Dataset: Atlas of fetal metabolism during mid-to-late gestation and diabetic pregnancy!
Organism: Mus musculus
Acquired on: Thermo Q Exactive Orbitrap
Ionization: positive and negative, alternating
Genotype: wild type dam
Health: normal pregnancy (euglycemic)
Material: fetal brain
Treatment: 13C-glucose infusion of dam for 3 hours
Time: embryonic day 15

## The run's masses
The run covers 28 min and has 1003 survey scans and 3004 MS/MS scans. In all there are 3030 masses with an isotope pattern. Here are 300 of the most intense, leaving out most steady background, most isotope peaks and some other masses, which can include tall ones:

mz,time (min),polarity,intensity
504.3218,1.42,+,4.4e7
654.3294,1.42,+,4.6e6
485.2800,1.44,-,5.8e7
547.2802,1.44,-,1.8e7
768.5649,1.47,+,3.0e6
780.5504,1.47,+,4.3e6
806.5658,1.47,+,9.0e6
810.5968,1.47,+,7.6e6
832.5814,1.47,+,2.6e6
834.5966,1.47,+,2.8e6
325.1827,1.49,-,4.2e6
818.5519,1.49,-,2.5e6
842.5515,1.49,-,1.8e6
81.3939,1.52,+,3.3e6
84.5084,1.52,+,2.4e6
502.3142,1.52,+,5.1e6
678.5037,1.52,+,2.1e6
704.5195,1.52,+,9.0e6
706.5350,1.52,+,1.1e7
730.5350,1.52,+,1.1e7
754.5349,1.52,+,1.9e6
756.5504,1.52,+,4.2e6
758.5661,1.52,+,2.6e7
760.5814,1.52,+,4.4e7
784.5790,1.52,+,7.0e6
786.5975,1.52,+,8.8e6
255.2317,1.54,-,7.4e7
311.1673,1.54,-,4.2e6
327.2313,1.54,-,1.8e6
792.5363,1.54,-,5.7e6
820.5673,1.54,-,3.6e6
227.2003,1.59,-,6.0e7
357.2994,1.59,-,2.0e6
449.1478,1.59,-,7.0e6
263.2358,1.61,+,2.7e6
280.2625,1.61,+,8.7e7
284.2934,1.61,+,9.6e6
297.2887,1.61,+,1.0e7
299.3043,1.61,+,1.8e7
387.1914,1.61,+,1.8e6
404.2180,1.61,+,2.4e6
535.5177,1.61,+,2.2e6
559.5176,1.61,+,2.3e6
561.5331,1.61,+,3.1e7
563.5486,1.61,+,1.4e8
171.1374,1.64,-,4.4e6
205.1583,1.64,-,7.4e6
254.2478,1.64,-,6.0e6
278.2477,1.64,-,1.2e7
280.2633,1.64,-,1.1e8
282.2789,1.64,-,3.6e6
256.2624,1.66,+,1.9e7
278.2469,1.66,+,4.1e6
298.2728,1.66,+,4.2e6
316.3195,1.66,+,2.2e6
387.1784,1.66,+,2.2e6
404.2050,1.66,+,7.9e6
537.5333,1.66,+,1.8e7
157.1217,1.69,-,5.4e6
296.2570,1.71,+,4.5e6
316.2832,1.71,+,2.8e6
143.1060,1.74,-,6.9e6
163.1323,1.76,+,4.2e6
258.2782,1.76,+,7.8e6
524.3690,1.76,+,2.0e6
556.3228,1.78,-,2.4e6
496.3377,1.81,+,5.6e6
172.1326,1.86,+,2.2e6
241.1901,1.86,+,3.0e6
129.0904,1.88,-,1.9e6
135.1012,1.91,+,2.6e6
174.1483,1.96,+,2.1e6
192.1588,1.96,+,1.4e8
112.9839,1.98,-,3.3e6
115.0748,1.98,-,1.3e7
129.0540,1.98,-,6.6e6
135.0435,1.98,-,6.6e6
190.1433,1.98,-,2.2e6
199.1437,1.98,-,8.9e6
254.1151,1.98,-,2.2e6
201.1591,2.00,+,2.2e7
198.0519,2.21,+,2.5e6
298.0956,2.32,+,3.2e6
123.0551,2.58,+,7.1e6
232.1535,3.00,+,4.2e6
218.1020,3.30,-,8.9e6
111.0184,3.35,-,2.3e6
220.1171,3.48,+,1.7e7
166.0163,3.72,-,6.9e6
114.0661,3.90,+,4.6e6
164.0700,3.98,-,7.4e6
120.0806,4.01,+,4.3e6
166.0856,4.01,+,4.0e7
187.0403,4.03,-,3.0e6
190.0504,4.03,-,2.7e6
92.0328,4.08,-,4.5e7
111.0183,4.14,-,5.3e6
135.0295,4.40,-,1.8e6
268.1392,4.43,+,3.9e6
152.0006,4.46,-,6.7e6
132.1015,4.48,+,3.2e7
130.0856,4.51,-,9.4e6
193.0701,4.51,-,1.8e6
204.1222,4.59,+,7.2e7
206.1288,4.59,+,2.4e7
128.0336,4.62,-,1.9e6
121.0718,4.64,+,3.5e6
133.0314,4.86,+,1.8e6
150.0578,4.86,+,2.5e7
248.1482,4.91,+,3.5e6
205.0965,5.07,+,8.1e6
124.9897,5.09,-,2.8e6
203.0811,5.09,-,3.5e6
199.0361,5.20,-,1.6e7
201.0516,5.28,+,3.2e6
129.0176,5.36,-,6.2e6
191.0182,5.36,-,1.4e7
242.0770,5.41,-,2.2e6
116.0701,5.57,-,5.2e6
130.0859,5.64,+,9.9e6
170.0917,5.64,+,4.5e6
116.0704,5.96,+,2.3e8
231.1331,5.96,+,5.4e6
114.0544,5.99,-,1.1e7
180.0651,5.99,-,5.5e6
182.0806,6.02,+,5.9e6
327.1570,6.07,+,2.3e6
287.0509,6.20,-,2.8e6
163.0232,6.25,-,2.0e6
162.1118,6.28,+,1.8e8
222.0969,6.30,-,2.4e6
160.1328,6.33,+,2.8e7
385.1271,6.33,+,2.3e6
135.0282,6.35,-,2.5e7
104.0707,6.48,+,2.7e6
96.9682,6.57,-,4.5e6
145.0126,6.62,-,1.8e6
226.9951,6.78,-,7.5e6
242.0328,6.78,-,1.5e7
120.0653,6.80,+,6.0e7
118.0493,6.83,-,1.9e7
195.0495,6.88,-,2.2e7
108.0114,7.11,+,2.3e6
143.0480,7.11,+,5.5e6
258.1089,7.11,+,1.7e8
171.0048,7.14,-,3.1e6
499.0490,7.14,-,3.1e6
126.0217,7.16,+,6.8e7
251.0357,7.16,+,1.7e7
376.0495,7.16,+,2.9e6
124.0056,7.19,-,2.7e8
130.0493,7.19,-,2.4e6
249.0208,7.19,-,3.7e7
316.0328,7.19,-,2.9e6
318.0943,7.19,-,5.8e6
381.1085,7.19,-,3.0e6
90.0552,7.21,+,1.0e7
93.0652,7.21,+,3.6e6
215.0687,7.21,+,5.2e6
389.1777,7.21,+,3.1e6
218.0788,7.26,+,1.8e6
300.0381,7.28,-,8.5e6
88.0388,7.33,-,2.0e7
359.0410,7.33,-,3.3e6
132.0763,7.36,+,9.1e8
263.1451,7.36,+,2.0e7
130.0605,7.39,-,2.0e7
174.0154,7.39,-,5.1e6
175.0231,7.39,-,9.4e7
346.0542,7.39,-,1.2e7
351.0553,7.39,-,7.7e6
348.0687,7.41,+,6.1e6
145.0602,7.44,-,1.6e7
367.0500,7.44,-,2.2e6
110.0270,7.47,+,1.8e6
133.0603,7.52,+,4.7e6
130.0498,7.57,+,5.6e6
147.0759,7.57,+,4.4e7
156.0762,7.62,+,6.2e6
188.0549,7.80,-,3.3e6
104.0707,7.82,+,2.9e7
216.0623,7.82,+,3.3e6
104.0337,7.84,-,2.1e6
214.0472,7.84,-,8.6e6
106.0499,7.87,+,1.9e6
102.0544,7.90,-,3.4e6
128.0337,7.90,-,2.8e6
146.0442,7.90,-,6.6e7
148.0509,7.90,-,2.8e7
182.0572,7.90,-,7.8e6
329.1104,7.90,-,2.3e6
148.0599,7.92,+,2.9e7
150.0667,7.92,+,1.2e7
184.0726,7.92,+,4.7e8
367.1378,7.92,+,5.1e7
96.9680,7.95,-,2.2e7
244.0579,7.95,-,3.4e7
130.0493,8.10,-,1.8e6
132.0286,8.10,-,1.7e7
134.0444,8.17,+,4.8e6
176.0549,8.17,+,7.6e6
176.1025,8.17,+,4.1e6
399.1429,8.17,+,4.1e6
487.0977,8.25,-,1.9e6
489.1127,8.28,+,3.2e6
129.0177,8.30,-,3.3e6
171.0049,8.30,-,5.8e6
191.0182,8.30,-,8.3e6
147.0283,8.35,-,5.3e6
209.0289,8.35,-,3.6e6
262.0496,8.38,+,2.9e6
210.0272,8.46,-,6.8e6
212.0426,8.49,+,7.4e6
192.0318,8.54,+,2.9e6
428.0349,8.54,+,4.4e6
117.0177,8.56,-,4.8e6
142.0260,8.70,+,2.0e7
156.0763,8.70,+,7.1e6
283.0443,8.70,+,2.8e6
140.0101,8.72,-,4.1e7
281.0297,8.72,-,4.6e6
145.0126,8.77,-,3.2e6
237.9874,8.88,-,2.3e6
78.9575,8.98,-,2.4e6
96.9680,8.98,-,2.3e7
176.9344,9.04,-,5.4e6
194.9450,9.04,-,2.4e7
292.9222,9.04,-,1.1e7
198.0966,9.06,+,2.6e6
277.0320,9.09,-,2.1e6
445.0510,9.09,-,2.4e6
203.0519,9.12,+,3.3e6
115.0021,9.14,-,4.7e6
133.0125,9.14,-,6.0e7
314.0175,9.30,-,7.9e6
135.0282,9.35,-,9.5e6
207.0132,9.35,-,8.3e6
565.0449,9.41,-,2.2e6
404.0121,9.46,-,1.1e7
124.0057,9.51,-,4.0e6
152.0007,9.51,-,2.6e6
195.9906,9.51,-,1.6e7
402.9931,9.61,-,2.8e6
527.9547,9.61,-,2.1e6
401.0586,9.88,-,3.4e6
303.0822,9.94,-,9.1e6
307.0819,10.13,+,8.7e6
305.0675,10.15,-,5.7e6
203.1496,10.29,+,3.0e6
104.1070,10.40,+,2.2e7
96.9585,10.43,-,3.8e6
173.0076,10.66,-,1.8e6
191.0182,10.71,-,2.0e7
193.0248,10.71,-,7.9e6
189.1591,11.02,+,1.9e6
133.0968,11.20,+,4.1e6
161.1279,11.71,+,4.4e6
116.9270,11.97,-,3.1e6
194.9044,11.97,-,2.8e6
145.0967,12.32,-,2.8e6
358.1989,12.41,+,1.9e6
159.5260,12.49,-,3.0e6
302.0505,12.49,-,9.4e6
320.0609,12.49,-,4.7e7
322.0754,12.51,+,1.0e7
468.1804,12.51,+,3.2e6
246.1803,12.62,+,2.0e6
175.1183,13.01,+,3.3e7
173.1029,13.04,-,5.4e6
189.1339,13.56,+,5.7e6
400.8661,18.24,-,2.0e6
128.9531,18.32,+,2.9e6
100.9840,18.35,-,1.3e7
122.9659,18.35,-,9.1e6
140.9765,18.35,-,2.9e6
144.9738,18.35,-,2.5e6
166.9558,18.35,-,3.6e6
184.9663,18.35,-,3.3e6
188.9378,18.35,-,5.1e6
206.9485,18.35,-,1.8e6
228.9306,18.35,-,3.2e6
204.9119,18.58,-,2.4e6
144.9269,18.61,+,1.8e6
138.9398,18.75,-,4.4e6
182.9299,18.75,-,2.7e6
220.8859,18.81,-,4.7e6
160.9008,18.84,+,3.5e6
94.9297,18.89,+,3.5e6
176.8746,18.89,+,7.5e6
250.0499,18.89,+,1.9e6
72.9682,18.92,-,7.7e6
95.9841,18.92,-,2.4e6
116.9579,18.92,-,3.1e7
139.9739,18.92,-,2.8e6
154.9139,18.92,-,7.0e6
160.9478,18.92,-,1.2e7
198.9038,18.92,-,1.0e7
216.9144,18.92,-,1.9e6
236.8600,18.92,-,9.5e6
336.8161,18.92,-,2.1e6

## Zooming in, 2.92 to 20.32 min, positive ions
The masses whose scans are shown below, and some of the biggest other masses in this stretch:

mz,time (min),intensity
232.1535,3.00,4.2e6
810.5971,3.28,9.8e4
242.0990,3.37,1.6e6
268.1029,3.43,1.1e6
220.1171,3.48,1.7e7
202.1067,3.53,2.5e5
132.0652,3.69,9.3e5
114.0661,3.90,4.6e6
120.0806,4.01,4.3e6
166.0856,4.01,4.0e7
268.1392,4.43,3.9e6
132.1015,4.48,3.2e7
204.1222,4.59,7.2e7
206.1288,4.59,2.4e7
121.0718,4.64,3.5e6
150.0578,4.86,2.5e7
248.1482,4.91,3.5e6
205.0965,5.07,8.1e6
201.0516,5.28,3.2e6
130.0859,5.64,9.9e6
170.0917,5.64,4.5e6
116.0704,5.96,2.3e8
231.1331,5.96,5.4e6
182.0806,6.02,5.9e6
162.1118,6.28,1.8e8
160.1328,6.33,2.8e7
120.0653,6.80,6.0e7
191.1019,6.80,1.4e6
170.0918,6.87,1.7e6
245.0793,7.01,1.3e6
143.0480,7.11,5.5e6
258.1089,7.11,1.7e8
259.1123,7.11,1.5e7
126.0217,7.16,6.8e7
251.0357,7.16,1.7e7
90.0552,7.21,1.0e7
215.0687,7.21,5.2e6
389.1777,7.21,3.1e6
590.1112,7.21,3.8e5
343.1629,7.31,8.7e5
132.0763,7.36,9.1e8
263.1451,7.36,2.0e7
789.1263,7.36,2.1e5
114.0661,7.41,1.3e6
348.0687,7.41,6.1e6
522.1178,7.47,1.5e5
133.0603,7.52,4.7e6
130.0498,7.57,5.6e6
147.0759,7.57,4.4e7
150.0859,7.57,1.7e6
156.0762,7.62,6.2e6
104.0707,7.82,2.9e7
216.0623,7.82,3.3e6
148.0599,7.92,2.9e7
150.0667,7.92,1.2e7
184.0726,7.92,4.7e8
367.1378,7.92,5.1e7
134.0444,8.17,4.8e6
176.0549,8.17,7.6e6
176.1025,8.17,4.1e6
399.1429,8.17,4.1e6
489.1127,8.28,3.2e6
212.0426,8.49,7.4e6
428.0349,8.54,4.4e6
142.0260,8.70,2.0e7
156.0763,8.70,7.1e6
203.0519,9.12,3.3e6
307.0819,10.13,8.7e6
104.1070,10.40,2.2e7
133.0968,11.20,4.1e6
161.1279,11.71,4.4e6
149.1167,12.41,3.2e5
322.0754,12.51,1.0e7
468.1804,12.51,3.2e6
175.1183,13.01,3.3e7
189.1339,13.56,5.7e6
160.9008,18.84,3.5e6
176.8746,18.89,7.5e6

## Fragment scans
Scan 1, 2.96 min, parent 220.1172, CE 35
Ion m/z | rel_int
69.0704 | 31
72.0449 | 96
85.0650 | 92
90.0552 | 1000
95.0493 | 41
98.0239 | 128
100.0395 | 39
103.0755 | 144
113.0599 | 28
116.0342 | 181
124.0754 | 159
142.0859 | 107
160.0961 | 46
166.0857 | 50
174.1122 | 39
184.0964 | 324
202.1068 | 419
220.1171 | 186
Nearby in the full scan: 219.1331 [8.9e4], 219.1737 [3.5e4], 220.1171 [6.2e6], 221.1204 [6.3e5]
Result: [M+H]+, C9H17NO5, CC(C)(CO)C(O)C(=O)NCCC(=O)O, pantothenic acid [level 2].
Peak assignments:
  69.0704 C5H9+
  72.0449 C3H6NO+
  85.0650 C5H9O+
  90.0552 C3H8NO2+
  95.0493 C6H7O+
  98.0239 C4H4NO2+
  100.0395 C4H6NO2+
  103.0755 C5H11O2+ from *C(O)C(C)(C)CO
  113.0599 C6H9O2+
  116.0342 C4H6NO3+ from *C(=O)NCCC(=O)O
  124.0754 C7H10NO+
  142.0859 C7H12NO2+
  160.0961 C7H14NO3+ from *CNC(=O)C(O)C(C)(C)CO
  166.0857 C9H12NO2+
  174.1122 C8H16NO3+
  184.0964 C9H14NO3+
  202.1068 C9H16NO4+
  220.1171 C9H18NO5+ precursor

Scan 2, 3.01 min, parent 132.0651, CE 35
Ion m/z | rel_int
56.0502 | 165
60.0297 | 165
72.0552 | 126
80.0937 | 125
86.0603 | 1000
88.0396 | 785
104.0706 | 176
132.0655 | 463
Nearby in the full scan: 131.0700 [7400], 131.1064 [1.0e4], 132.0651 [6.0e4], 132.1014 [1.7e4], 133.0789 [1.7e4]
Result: Composition C5H10NO3+; not identified further. Class: Carboxylic acids and derivatives.
Peak assignments:
  56.0502 C3H6N+
  86.0603 C4H8NO+
  88.0396 C3H6NO2+
  104.0706 C4H10NO2+
  132.0655 C5H10NO3+ precursor

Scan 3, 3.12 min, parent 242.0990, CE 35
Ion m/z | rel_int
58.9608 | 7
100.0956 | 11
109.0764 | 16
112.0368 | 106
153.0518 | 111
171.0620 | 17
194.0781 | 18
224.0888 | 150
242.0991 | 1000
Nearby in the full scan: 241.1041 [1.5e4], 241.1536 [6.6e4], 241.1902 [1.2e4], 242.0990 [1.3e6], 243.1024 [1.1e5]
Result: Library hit: pantothenic acid; C9H17NO5; [M+Na]+; CC(C)(CO)C(O)C(=O)NCCC(=O)O.
Peak assignments:
  112.0368 C3H7NNaO2+
  153.0518 C6H10NaO3+
  171.0620 C6H12NaO4+
  194.0781 C8H13NNaO3+
  224.0888 C9H15NNaO4+
  242.0991 C9H17NNaO5+ precursor

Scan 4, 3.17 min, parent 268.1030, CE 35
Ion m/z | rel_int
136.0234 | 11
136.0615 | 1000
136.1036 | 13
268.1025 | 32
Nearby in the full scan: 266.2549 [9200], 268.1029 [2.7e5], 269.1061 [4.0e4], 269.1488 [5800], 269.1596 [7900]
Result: Composition C10H14N5O4+; not identified further.
Peak assignments:
  136.0615 C5H6N5+
  268.1025 C10H14N5O4+ precursor
Candidates for C10H13N5O4 [M+H]+, with the chance of each:
  27% Adenosine, Nc1ncnc2c1ncn2C1OC(CO)C(O)C1O
  7% 2-(hydroxymethyl)-5-(2-imino-1H-purin-9-yl)oxolane-3,4-diol, N=c1nc2c(c[nH]1)ncn2C1OC(CO)C(O)C1O
  6% 2-(6-aminopurin-9-yl)-5-methoxyoxolane-3,4-diol, COC1OC(n2cnc3c(N)ncnc32)C(O)C1O
  60% something else

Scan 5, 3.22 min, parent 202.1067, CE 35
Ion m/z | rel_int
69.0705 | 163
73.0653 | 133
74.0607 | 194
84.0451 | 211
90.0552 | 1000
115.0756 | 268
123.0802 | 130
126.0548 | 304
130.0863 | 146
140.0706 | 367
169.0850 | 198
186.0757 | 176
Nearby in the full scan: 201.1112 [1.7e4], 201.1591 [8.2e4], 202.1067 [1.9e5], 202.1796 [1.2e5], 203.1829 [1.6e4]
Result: This mass peaks at the same time as that of scan 1, which has this ion among its fragments, so it may be a piece broken off in the ion source. Going by this scan only: Composition C9H16NO4+; not identified further.
Peak assignments:
  69.0705 C5H9+
  73.0653 C4H9O+
  74.0607 C3H8NO+
  84.0451 C4H6NO+
  90.0552 C3H8NO2+
  115.0756 C6H11O2+
  123.0802 C8H11O+
  126.0548 C6H8NO2+
  130.0863 C6H12NO2+
  140.0706 C7H10NO2+
  186.0757 C8H12NO4+

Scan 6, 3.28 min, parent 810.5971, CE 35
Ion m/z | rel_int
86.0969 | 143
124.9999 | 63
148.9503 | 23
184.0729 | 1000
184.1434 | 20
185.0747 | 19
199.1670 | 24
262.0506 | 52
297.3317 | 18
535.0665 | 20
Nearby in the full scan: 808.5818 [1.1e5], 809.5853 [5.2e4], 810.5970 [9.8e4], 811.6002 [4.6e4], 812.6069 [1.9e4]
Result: Fragments are those of a phosphatidylcholine. Mass fits PC 38:4, C46H84NO8P, as [M+H]+.
Peak assignments:
  86.0969 C5H12N+
  124.9999 C2H6O4P+
  184.0729 C5H15NO4P+

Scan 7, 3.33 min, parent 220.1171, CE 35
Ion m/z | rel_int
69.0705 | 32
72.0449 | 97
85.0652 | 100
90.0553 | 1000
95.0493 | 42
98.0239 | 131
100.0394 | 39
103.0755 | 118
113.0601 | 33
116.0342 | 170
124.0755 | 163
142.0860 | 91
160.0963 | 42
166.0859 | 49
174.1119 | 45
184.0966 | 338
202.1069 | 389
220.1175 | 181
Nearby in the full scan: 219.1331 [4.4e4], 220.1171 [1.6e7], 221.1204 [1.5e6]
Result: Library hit: pantothenic acid; C9H17NO5; [M+H]+; CC(C)(CO)C(O)C(=O)NCCC(=O)O.
Peak assignments:
  69.0705 C5H9+
  72.0449 C3H6NO+
  85.0652 C5H9O+
  90.0553 C3H8NO2+
  95.0493 C6H7O+
  98.0239 C4H4NO2+
  100.0394 C4H6NO2+
  103.0755 C5H11O2+ from *C(O)C(C)(C)CO
  113.0601 C6H9O2+
  116.0342 C4H6NO3+ from *C(=O)NCCC(=O)O
  124.0755 C7H10NO+
  142.0860 C7H12NO2+
  160.0963 C7H14NO3+ from *CNC(=O)C(O)C(C)(C)CO
  166.0859 C9H12NO2+
  174.1119 C8H16NO3+
  184.0966 C9H14NO3+
  202.1069 C9H16NO4+
  220.1175 C9H18NO5+ precursor

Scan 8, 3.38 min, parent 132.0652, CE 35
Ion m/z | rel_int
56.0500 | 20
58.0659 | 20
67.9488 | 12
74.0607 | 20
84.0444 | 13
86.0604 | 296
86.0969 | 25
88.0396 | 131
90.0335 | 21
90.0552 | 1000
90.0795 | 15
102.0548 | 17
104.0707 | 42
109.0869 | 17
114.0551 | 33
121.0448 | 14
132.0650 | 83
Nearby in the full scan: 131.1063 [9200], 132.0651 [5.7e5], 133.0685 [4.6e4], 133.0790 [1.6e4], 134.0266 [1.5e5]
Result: Likely formula C5H9NO3 ([M+H]+, ion C5H10NO3+).
Peak assignments:
  86.0604 C4H8NO+
  88.0396 C3H6NO2+
  90.0552 C3H8NO2+
  104.0707 C4H10NO2+
  132.0650 C5H10NO3+ precursor
Candidates for C5H9NO3 [M+H]+, with the chance of each:
  31% 4-hydroxyproline, O=C(O)C1CC(O)CN1
  11% N-acetylalanine, CC(=O)NC(C)C(=O)O
  58% something else

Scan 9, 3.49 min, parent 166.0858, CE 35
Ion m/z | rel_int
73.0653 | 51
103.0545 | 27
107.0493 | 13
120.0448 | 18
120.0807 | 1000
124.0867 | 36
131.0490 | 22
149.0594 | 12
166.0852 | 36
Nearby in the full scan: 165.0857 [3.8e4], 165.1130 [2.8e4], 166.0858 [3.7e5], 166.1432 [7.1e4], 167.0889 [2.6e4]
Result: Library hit: Phenylalanine; C9H11NO2; [M+H]+; c1ccccc1CC(N)C(=O)O.
Peak assignments:
  103.0545 C8H7+
  107.0493 C7H7O+
  120.0807 C8H10N+
  131.0490 C9H7O+
  149.0594 C9H9O2+
  166.0852 C9H12NO2+ precursor

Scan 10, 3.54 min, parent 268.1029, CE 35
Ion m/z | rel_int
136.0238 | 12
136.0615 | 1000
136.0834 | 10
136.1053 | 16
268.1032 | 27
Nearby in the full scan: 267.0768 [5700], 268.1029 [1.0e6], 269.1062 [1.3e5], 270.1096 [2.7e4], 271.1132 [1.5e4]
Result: Composition C10H14N5O4+; not identified further.
Peak assignments:
  136.0615 C5H6N5+
  268.1032 C10H14N5O4+ precursor
Candidates for C10H13N5O4 [M+H]+, with the chance of each:
  8% 2-(hydroxymethyl)-5-(2-imino-1H-purin-9-yl)oxolane-3,4-diol, N=c1nc2c(c[nH]1)ncn2C1OC(CO)C(O)C1O
  6% Adenosine, Nc1ncnc2c1ncn2C1OC(CO)C(O)C1O
  3% Nc1nncc2c1ncn2C1OC(CO)C(O)C1O
  83% something else

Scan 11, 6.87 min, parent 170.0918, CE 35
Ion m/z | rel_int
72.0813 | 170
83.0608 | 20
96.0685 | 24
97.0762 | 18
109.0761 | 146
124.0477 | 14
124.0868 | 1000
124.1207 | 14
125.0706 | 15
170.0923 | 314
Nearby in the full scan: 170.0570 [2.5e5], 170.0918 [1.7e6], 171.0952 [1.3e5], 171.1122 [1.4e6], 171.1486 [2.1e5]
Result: [M+H]+ of C7H11N3O2, probably 1-Methyl-L-histidine, Cn1cnc(CC(N)C(=O)O)c1. Class: Carboxylic acids and derivatives.
Peak assignments:
  72.0813 C4H10N+
  109.0761 C6H9N2+
  124.0868 C6H10N3+
  170.0923 C7H12N3O2+ precursor
Candidates for C7H11N3O2 [M+H]+, with the chance of each:
  79% 1-Methyl-L-histidine, Cn1cnc(CC(N)C(=O)O)c1
  4% 3-methylhistidine, Cn1cncc1CC(N)C(=O)O
  17% something else

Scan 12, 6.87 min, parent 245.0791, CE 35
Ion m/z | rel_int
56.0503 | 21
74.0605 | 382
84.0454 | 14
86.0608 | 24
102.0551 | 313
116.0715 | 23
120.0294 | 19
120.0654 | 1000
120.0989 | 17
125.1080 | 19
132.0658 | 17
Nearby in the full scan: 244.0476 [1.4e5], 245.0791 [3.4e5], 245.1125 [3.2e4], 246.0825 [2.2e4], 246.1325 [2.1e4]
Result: By mass alone: 120.0654 C4H10NO3+, 102.0551 C4H8NO2+, 74.0605 C3H8NO+. Formula candidates: C6H17N2O6S+ 0.31. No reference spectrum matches.

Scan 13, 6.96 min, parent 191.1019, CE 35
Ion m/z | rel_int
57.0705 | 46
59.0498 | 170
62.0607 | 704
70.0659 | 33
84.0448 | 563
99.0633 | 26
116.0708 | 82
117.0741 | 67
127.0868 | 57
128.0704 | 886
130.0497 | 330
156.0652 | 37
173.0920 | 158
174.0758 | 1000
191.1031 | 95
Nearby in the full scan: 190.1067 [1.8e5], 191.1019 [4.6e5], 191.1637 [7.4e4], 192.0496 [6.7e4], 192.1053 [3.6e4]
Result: [M+H]+ of C7H14N2O4; best candidate, uncertain: n5-(2-hydroxyethyl)-l-glutamine, NC(CCC(=O)NCCO)C(=O)O. Class: Carboxylic acids and derivatives.
Peak assignments:
  57.0705 C4H9+
  59.0498 C3H7O+
  62.0607 C2H8NO+
  84.0448 C4H6NO+
  116.0708 C5H10NO2+
  127.0868 C6H11N2O+
  128.0704 C6H10NO2+
  130.0497 C5H8NO3+
  173.0920 C7H13N2O3+
  174.0758 C7H12NO4+
  191.1031 C7H15N2O4+ precursor
Candidates for C7H14N2O4 [M+H]+, with the chance of each:
  64% n5-(2-hydroxyethyl)-l-glutamine, NC(CCC(=O)NCCO)C(=O)O
  12% 2-amino-5-(2-aminoethoxy)-5-oxopentanoic acid, NCCOC(=O)CCC(N)C(=O)O
  24% something else

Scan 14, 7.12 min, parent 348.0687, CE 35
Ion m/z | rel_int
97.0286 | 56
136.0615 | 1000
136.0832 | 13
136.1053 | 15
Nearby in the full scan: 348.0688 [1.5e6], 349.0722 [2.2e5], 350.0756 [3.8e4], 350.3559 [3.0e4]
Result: [M+H]+ of C10H14N5O7P, probably adenosine 5'-monophosphate, Nc1ncnc2c1ncn2C1OC(COP(=O)(O)O)C(O)C1O.
Peak assignments:
  97.0286 C5H5O2+
  136.0615 C5H6N5+ protonated adenine
Candidates for C10H14N5O7P [M+H]+, with the chance of each:
  78% adenosine 5'-monophosphate, Nc1ncnc2c1ncn2C1OC(COP(=O)(O)O)C(O)C1O
  4% 2'-Adenylic acid, Nc1ncnc2c1ncn2C1OC(CO)C(O)C1OP(=O)(O)O
  18% something else

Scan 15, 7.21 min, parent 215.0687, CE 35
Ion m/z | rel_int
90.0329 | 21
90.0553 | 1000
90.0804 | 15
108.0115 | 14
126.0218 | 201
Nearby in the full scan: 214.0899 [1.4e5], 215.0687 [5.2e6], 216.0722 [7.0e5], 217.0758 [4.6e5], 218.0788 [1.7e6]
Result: By mass alone: 90.0553 C3H8NO2+. Formula candidates: C5H15N2O5S+ 0.20. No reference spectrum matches.

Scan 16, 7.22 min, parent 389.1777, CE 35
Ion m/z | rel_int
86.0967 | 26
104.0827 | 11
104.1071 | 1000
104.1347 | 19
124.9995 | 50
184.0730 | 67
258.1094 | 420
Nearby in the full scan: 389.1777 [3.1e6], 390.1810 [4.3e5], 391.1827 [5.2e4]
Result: By mass alone: 104.1071 C5H14NO+. Often a marker: 104.1071 (choline); isomers are possible. Formula candidates: C17H26N4NaO5+ 0.11. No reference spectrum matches.

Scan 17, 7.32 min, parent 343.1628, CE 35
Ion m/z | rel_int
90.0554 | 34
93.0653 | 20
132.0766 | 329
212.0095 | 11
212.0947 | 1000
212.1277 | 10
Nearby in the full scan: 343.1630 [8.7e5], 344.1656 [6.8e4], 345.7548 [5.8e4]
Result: No confident formula. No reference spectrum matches.

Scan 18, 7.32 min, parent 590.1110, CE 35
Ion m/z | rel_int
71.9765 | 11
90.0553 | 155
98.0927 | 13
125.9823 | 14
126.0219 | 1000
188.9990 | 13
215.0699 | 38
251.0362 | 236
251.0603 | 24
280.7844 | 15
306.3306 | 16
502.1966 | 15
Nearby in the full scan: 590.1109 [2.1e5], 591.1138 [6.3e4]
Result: By mass alone: 90.0553 C3H8NO2+. Formula candidates: C18H30N3O15P2+ 0.61. Top candidate: [M+H]+ of C18H29N3O15P2. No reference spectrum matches.

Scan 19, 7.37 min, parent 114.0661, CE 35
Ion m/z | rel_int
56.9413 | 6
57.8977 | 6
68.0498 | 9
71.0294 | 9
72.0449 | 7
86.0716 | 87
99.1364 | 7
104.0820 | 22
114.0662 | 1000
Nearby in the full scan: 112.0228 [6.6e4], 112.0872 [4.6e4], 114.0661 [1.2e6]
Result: [M+H]+ of C4H7N3O; best candidate, uncertain: Creatinine, CN1CC(=O)NC1=N.
Peak assignments:
  72.0449 C3H6NO+
  86.0716 C3H8N3+
  114.0662 C4H8N3O+ precursor
Candidates, with the chance of each:
  52% Creatinine, CN1CC(=O)NC1=N as [M+H]+
  12% Creatine, CN(CC(=O)O)C(=N)N as [M+H-H2O]+
  36% something else

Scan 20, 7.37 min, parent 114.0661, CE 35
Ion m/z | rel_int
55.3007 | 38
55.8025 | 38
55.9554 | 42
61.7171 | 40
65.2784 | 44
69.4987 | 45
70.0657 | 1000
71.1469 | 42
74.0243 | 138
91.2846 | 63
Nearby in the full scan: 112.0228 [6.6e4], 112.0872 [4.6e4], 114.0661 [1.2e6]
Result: Composition C4H8N3O+; not identified further. This scan alone may not settle the call.

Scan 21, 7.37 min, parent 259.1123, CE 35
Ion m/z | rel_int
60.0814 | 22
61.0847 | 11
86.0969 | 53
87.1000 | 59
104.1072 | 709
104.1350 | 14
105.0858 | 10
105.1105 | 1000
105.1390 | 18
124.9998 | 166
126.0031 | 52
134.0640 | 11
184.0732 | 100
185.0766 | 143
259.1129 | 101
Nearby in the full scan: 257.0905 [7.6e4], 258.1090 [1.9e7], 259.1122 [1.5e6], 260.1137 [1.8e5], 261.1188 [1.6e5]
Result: Composition C8H21NO6P+; not identified further. What was isolated is the M+1 isotope of that ion.

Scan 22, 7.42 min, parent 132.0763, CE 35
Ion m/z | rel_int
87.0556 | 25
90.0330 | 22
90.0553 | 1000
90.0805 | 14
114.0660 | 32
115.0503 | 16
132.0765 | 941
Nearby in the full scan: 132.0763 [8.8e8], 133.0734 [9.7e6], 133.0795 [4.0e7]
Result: [M+H]+ of C4H9N3O2, probably Creatine, CN(CC(=O)O)C(=N)N. Class: Carboxylic acids and derivatives.
Peak assignments:
  90.0553 C3H8NO2+
  132.0765 C4H10N3O2+ precursor
Candidates for C4H9N3O2 [M+H]+, with the chance of each:
  85% Creatine, CN(CC(=O)O)C(=N)N
  15% something else

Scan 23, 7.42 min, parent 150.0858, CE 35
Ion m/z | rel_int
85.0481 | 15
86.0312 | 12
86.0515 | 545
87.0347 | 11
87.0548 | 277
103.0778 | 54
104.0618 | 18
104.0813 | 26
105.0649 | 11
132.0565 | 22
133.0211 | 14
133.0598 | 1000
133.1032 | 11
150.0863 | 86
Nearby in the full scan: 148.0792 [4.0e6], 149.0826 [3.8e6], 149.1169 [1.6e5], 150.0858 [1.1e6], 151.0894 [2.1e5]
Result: Mass differences fit NH3 to 133.0598. By mass alone: 87.0548 C3H7N2O+. No confident formula. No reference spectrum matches.

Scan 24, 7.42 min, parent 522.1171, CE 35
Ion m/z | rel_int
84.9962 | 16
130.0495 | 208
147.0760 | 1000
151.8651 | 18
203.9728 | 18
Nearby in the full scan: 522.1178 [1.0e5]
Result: By mass alone: 147.0760 C5H11N2O3+, 130.0495 C5H8NO3+. No confident formula. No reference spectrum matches.

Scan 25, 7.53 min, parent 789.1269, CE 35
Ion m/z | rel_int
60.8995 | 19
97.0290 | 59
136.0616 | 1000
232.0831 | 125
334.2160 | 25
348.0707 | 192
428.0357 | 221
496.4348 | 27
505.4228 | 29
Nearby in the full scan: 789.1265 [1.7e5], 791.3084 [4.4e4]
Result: By mass alone: 136.0616 C5H6N5+, 97.0290 C5H5O2+. Often a marker: 136.0616 (protonated adenine); isomers are possible. No confident formula. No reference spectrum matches.

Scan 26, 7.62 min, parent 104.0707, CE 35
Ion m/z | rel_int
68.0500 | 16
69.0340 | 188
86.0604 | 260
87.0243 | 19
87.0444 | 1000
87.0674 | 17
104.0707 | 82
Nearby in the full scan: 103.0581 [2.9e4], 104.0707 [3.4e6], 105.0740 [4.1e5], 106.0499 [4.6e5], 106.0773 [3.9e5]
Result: [M+H]+ of C4H9NO2, probably gamma-Aminobutyric acid, NCCCC(=O)O.
Peak assignments:
  69.0340 C4H5O+
  86.0604 C4H8NO+
  87.0444 C4H7O2+
  104.0707 C4H10NO2+ precursor
Candidates for C4H9NO2 [M+H]+, with the chance of each:
  75% gamma-Aminobutyric acid, NCCCC(=O)O
  25% something else

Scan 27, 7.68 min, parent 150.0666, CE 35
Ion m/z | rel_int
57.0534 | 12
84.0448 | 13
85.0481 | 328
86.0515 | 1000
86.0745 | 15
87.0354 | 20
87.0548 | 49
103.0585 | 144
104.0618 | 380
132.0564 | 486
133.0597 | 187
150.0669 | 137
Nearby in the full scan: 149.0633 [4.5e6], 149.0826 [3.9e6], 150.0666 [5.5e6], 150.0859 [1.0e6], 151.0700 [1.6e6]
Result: Composition C5H10NO4+; not identified further. What was isolated is the M+2 isotope of that ion.

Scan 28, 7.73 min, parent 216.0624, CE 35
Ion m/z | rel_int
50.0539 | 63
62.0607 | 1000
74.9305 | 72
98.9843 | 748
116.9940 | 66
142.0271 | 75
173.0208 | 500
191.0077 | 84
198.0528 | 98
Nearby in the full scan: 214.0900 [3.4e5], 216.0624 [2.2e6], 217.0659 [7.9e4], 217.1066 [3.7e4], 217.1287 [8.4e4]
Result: [M+H]+ of C5H14NO6P, probably glycerol-3-phosphoethanolamine, NCCOP(=O)(O)OCC(O)CO. Class: Glycerophospholipids.
Peak assignments:
  62.0607 C2H8NO+
  98.9843 H4O4P+
  142.0271 C2H9NO4P+
  173.0208 C3H10O6P+
  198.0528 C5H13NO5P+
Candidates for C5H14NO6P [M+H]+, with the chance of each:
  86% glycerol-3-phosphoethanolamine, NCCOP(=O)(O)OCC(O)CO
  14% something else

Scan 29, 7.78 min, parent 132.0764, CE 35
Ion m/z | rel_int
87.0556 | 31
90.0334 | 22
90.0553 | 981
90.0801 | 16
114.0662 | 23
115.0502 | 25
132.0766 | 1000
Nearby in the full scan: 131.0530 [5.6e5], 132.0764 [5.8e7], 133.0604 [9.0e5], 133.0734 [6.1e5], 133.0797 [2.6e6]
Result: [M+H]+ of C4H9N3O2, probably Creatine, CN(CC(=O)O)C(=N)N.
Peak assignments:
  90.0553 C3H8NO2+
  132.0766 C4H10N3O2+ precursor
Candidates for C4H9N3O2 [M+H]+, with the chance of each:
  85% Creatine, CN(CC(=O)O)C(=N)N
  15% something else

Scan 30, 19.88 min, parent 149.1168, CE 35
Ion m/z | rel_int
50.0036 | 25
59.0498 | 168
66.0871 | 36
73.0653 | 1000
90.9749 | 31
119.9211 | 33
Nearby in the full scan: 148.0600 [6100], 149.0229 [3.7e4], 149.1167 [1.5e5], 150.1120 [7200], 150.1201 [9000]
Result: Composition C7H17O3+; not identified further.
Peak assignments:
  59.0498 C3H7O+
  73.0653 C4H9O+
Candidates for C7H16O3 [M+H]+, with the chance of each:
  16% 1-(1-methoxypropan-2-yloxy)propan-2-ol, COCC(C)OCC(C)O
  4% 2-(1-methoxypropoxy)propan-2-ol, CCC(OC)OC(C)(C)O
  3% CC(CO)OCC(C)(C)O (in silico)
  77% something else

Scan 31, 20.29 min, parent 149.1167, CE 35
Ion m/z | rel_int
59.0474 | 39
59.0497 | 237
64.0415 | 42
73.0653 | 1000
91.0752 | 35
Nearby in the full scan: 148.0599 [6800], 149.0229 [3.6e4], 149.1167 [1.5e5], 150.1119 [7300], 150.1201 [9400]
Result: Likely formula C7H16O3 ([M+H]+, ion C7H17O3+). Class: Organooxygen compounds.
Peak assignments:
  59.0497 C3H7O+
  73.0653 C4H9O+
Candidates for C7H16O3 [M+H]+, with the chance of each:
  20% 1-(1-methoxypropan-2-yloxy)propan-2-ol, COCC(C)OCC(C)O
  3% 2-(2-methoxypropoxy)propan-1-ol, COC(C)COC(C)CO
  77% something else

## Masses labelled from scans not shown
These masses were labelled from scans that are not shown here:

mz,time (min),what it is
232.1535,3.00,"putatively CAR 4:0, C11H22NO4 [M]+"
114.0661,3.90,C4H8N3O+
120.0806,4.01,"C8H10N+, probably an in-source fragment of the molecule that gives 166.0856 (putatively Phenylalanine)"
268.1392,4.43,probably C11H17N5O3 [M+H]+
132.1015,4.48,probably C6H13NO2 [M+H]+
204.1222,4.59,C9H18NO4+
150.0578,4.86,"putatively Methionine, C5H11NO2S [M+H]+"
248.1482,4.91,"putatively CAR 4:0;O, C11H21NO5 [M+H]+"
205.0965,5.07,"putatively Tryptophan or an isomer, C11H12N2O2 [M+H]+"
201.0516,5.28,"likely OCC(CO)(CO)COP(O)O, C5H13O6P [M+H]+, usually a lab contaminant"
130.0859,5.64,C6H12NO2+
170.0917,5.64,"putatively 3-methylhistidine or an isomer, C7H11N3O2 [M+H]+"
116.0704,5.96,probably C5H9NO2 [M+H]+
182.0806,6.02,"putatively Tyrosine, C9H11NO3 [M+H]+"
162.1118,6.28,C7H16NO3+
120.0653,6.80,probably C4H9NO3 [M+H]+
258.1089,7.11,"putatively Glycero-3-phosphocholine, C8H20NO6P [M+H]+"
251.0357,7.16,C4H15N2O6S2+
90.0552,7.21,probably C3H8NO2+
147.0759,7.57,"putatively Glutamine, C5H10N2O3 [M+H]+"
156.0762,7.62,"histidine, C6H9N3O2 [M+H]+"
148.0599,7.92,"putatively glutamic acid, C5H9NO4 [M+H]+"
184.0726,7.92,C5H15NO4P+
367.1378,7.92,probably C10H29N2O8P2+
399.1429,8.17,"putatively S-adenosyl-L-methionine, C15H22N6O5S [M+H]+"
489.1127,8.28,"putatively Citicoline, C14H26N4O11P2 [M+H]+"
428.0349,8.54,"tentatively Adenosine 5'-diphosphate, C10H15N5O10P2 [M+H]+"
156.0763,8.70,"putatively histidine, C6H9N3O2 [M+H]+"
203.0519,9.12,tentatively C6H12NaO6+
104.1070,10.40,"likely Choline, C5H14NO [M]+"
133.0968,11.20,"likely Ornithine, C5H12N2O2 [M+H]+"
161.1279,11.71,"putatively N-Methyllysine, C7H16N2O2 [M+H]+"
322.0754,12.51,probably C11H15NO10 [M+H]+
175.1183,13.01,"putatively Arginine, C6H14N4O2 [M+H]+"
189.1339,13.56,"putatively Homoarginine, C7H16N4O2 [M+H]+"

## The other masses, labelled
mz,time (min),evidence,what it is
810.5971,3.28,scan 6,"PC 38:4, C46H84NO8P [M+H]+"
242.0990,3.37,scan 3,"putatively pantothenic acid, C9H17NO5 [M+Na]+"
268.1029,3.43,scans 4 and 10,C10H14N5O4+
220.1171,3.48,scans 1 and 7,"putatively pantothenic acid, C9H17NO5 [M+H]+"
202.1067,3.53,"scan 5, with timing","C9H16NO4+, probably an in-source fragment of the molecule that gives 220.1171 (putatively pantothenic acid)"
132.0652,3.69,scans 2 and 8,probably C5H9NO3 [M+H]+
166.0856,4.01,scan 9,"putatively Phenylalanine, C9H11NO2 [M+H]+"
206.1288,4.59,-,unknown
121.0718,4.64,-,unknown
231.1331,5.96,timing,probably [2M+H]+ of the molecule that gives 116.0704 (C5H9NO2)
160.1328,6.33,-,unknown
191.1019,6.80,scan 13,"tentatively n5-(2-hydroxyethyl)-l-glutamine, C7H14N2O4 [M+H]+"
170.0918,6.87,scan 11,"likely 1-Methyl-L-histidine, C7H11N3O2 [M+H]+"
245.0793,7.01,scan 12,unknown
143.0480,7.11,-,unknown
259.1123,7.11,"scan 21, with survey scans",probably an isotope peak of 258.1089
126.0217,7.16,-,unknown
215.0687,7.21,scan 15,unknown
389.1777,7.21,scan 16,unknown
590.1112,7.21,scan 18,unknown
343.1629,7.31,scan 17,unknown
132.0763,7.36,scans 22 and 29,"likely Creatine, C4H9N3O2 [M+H]+"
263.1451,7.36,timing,probably [2M+H]+ of the molecule that gives 132.0763 (likely Creatine)
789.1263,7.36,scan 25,unknown
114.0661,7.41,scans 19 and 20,"tentatively Creatinine, C4H7N3O [M+H]+"
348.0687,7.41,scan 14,"likely adenosine 5'-monophosphate, C10H14N5O7P [M+H]+"
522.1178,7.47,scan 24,unknown
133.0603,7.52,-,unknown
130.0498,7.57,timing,probably [M+H-NH3]+ of the molecule that gives 147.0759 (putatively Glutamine)
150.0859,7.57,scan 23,unknown
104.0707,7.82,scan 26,"likely gamma-Aminobutyric acid, C4H9NO2 [M+H]+"
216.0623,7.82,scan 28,"likely glycerol-3-phosphoethanolamine, C5H14NO6P [M+H]+"
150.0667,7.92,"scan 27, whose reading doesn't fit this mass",unknown
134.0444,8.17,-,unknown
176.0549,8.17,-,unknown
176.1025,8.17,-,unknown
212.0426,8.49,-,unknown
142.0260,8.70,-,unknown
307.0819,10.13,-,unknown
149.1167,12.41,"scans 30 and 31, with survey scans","probably an isotope peak of 147.1122, and not the ion that its scan alone suggests"
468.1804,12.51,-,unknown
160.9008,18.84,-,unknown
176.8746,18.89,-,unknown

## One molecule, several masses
- At 3.48 min, 2 masses probably come from one molecule, putatively pantothenic acid (C9H17NO5): 220.1171 [M+H]+ and 202.1067 fragment.
- At 4.01 min, 2 masses probably come from one molecule, putatively Phenylalanine (C9H11NO2): 166.0856 [M+H]+ and 120.0806 fragment.
- At 5.96 min, 2 masses probably come from one molecule, C5H9NO2: 116.0704 [M+H]+ and 231.1331 [2M+H]+.
- At 7.36 min, 2 masses probably come from one molecule, likely Creatine (C4H9N3O2): 132.0763 [M+H]+ and 263.1451 [2M+H]+.
- At 7.57 min, 2 masses probably come from one molecule, putatively Glutamine (C5H10N2O3): 147.0759 [M+H]+ and 130.0498 [M+H-NH3]+.